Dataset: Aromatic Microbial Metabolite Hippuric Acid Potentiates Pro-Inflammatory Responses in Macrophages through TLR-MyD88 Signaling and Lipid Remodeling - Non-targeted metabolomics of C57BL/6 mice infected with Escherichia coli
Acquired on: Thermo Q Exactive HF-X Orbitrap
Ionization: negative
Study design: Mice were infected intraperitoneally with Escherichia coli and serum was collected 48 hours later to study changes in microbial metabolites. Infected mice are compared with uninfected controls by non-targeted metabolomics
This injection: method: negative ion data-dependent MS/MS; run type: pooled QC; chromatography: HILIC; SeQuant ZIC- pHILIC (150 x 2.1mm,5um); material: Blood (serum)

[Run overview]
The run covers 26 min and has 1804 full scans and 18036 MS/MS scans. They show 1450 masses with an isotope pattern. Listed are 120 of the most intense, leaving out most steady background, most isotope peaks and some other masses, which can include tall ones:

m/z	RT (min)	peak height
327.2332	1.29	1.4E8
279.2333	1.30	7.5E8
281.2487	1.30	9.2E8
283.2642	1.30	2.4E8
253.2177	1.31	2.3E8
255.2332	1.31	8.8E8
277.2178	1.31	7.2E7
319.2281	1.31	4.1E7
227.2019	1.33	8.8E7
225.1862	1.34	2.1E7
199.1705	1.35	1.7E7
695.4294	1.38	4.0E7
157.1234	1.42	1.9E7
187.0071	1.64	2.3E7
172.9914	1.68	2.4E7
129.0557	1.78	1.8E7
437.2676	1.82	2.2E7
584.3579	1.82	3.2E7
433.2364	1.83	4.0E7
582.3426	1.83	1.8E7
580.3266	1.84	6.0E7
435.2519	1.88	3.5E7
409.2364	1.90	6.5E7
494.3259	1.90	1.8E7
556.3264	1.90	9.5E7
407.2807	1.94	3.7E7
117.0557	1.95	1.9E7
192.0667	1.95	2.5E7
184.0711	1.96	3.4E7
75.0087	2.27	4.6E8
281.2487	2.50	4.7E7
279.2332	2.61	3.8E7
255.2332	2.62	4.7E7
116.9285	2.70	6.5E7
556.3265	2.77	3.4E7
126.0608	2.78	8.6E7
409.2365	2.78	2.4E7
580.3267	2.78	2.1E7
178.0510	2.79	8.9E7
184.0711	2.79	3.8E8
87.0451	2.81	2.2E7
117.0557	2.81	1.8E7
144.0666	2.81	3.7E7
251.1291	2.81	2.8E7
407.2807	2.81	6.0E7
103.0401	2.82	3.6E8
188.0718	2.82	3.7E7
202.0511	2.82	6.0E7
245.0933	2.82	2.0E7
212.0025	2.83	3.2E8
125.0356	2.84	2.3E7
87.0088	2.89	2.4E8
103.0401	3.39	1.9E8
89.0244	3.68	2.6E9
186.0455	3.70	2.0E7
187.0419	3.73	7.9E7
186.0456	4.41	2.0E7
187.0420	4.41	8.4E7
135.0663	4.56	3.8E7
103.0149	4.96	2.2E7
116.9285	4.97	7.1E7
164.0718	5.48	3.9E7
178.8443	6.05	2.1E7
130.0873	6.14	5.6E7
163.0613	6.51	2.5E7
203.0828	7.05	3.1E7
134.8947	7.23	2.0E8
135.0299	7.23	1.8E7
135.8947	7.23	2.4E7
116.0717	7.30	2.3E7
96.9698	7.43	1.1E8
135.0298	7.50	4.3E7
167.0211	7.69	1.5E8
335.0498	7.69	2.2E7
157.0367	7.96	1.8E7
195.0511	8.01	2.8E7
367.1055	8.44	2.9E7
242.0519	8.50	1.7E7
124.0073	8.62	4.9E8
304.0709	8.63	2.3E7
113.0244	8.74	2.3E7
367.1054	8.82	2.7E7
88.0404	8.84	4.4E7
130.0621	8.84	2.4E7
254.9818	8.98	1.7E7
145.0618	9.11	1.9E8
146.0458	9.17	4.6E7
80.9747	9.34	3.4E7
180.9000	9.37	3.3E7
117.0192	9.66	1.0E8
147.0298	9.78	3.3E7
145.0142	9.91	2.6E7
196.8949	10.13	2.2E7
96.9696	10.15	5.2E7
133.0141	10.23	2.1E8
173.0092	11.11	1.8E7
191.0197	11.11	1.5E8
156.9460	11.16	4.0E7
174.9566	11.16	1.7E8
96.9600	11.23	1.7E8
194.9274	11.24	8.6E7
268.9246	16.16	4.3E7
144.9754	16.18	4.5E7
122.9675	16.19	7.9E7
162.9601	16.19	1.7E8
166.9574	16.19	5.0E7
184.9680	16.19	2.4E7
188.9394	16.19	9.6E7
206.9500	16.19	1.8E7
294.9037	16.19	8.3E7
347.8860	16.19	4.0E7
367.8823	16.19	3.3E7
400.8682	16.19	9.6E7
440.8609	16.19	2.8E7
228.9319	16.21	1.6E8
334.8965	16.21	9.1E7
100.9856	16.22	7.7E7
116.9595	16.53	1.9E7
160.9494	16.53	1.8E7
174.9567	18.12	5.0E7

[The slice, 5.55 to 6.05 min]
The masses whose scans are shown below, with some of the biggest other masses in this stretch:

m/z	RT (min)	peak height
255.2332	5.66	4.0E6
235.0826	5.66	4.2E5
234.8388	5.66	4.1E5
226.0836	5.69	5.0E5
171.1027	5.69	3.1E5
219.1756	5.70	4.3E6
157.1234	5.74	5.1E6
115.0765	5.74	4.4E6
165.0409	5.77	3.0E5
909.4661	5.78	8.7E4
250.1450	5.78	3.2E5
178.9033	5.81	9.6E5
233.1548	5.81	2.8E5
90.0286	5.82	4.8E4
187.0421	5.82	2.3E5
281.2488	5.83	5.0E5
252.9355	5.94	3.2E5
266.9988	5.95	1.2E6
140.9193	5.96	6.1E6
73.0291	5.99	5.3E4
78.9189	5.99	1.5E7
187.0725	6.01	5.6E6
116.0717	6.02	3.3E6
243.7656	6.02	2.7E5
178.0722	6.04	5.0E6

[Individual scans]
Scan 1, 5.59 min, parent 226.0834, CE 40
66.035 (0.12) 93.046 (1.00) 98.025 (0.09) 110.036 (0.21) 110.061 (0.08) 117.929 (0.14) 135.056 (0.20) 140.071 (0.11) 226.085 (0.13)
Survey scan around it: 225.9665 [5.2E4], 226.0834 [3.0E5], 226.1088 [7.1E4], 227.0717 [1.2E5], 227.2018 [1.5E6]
[M-H]- of C9H13N3O4; best candidate, uncertain: Deoxycytidine, N=c1ccn(C2CC(O)C(CO)O2)c(O)n1. Confidence 0.67.
Chance of each structure for C9H13N3O4 [M-H]-:
  Deoxycytidine, N=c1ccn(C2CC(O)C(CO)O2)c(O)n1 (67%)
  O=c1nccc(NC2CC(O)C(CO)O2)[nH]1 (4%)
  not listed (29%)
Peaks:
  226.085 C9H12N3O4- precursor
  140.071 C7H10NO2- (loss of C2H2N2O2)
  135.056 C7H7N2O- (loss of C2H5NO3)
  110.061 C6H8NO-
  110.036 C4H4N3O-
  98.025 C4H4NO2-
  93.046 C5H5N2-
  66.035 C4H4N-

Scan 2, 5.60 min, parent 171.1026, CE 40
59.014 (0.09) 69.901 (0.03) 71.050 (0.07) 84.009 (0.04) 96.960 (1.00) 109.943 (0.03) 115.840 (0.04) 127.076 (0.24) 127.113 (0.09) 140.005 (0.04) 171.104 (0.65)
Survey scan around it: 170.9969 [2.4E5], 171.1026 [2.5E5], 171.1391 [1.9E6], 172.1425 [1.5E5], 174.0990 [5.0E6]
Tentative composition C9H15O3-. The spectrum may be mixed.

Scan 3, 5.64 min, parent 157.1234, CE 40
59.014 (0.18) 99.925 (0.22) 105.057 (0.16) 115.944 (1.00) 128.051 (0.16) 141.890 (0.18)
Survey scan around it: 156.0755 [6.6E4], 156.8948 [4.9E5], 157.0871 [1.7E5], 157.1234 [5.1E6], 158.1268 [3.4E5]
Ion formula C9H17O2-; adduct and structure open. A better scan would help confirm this. Much of the strong signal is not assigned to this ion.

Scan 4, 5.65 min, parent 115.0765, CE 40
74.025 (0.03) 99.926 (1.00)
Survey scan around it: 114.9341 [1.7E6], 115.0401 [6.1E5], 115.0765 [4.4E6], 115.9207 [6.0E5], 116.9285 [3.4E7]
Tentative composition C6H11O2-. Much of the strong signal is not assigned to this ion.

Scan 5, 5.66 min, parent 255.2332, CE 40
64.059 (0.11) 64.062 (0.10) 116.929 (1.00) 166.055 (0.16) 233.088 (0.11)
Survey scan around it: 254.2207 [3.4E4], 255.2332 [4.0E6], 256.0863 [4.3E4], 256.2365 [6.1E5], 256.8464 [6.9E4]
Tentative composition C16H31O2-. Much of the strong signal is not assigned to this ion.

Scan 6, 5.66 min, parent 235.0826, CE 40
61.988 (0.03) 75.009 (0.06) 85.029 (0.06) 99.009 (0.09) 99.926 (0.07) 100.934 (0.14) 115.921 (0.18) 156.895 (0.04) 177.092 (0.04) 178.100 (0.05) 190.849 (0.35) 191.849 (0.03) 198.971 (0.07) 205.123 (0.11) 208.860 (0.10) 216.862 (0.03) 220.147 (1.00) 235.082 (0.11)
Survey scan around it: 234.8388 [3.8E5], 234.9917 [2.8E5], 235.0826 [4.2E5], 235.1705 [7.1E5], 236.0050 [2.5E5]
Ion formula C9H15O7-; adduct and structure open. A better scan would help confirm this. Much of the strong signal is not assigned to this ion. The spectrum may be mixed.

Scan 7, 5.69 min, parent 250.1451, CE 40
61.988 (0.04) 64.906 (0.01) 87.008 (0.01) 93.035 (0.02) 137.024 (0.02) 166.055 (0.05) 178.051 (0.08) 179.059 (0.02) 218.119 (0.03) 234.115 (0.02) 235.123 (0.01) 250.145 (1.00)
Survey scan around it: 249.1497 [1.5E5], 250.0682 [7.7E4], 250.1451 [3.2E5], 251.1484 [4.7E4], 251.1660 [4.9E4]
Tentative composition C14H20NO3-. Confidence 0.83.
Peaks:
  250.145 C14H20NO3- precursor
  218.119 C13H16NO2- (loss of CH4O)
  179.059 C9H9NO3-•
  178.051 C9H8NO3- (loss of C5H12)
  137.024 C7H5O3-
  93.035 C6H5O-
  87.008 C3H3O3-

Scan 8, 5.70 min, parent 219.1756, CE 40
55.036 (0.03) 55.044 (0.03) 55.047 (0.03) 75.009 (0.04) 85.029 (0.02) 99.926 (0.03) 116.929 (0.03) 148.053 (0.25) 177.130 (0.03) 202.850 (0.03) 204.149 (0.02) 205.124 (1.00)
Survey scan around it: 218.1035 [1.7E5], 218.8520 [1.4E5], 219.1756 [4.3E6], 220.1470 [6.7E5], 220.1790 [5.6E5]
Tentative composition C15H23O-. Much of the strong signal is not assigned to this ion.

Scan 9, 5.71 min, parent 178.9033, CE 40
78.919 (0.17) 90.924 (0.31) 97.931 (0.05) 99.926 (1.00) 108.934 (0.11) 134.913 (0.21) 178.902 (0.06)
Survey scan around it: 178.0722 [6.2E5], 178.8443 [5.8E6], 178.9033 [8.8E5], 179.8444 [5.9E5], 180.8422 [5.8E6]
Reads as inorganic or metal-containing ion. Confidence 0.80. The spectrum may be mixed.

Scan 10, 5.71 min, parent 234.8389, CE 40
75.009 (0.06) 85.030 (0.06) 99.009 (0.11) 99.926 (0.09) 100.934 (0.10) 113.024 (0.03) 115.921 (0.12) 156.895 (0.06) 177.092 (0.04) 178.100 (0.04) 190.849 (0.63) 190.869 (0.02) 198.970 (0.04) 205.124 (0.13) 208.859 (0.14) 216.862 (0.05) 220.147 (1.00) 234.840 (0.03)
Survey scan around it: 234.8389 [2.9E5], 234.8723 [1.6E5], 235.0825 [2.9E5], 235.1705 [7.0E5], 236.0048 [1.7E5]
Mass differences fit CO2 to 190.849. The spectrum may be mixed.

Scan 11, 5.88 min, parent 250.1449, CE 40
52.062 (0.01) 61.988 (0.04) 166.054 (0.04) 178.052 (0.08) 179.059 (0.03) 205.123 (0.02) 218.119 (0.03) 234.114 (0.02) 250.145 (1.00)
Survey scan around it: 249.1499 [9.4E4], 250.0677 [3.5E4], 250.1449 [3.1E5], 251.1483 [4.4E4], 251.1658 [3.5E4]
Tentative composition C14H20NO3-. Confidence 0.83.
Peaks:
  250.145 C14H20NO3- precursor
  234.114 C13H16NO3- (loss of CH4)
  218.119 C13H16NO2- (loss of CH4O)
  205.123 C13H17O2- (loss of CH3NO)
  179.059 C9H9NO3-•
  178.052 C9H8NO3- (loss of C5H12)

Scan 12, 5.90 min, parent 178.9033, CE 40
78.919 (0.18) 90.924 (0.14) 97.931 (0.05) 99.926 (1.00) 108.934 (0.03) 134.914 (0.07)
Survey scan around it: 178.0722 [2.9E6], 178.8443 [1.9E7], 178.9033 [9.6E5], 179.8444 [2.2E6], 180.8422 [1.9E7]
Reads as inorganic or metal-containing ion. Confidence 0.80. The spectrum may be mixed.

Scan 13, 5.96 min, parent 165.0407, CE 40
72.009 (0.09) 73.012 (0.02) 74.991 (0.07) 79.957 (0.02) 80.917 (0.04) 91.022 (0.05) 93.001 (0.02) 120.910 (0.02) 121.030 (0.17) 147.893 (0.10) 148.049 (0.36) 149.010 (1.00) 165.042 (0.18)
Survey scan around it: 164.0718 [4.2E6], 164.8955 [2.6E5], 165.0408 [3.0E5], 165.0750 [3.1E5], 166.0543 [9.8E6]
Tentative composition C5H9O6-. This spectrum alone may not be enough to confirm it. Confidence 0.77. The spectrum may be mixed.
Peaks:
  165.042 C5H9O6- precursor
  149.010 C4H5O6- (loss of CH4)

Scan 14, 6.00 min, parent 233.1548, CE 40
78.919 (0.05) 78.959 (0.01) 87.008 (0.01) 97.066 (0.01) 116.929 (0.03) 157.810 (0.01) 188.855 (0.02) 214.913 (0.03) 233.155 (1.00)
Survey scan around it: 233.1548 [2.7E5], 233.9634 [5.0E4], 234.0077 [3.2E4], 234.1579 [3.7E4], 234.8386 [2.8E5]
Tentative composition C15H21O2-.

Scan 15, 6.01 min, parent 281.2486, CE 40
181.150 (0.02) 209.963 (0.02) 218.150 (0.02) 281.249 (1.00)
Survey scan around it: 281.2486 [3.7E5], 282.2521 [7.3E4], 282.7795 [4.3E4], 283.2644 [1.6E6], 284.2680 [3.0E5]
Tentative composition C18H33O2-.

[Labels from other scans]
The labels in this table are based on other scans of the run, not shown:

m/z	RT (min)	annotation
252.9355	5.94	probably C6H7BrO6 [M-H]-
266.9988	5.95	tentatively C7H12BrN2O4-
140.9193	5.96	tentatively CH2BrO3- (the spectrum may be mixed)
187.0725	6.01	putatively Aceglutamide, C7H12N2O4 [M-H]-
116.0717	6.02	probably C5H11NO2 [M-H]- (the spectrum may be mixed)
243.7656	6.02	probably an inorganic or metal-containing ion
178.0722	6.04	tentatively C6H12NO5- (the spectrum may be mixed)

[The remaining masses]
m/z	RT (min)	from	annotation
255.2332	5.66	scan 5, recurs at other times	tentatively C16H31O2- (the spectrum may be mixed) (perhaps background, or a peak's tail)
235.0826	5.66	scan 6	probably C9H15O7- (the spectrum may be mixed)
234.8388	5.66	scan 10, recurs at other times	unknown (perhaps background, or a peak's tail)
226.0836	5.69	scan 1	tentatively Deoxycytidine, C9H13N3O4 [M-H]-
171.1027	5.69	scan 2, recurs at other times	tentatively C9H15O3- (the spectrum may be mixed) (perhaps background, or a peak's tail)
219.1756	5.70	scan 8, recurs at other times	tentatively C15H23O- (the spectrum may be mixed) (perhaps background, or a peak's tail)
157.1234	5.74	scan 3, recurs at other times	probably C9H17O2- (the spectrum may be mixed) (perhaps background, or a peak's tail)
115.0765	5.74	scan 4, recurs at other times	tentatively C6H11O2- (the spectrum may be mixed) (perhaps background, or a peak's tail)
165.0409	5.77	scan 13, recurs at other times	tentatively C5H9O6- (the spectrum may be mixed) (perhaps background, or a peak's tail)
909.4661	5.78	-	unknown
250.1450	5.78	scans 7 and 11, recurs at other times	tentatively C14H20NO3- (perhaps background, or a peak's tail)
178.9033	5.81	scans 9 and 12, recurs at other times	probably an inorganic or metal-containing ion (perhaps background, or a peak's tail)
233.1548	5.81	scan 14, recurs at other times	tentatively C15H21O2- (perhaps background, or a peak's tail)
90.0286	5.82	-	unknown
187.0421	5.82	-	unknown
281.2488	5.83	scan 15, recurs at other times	tentatively C18H33O2- (perhaps background, or a peak's tail)
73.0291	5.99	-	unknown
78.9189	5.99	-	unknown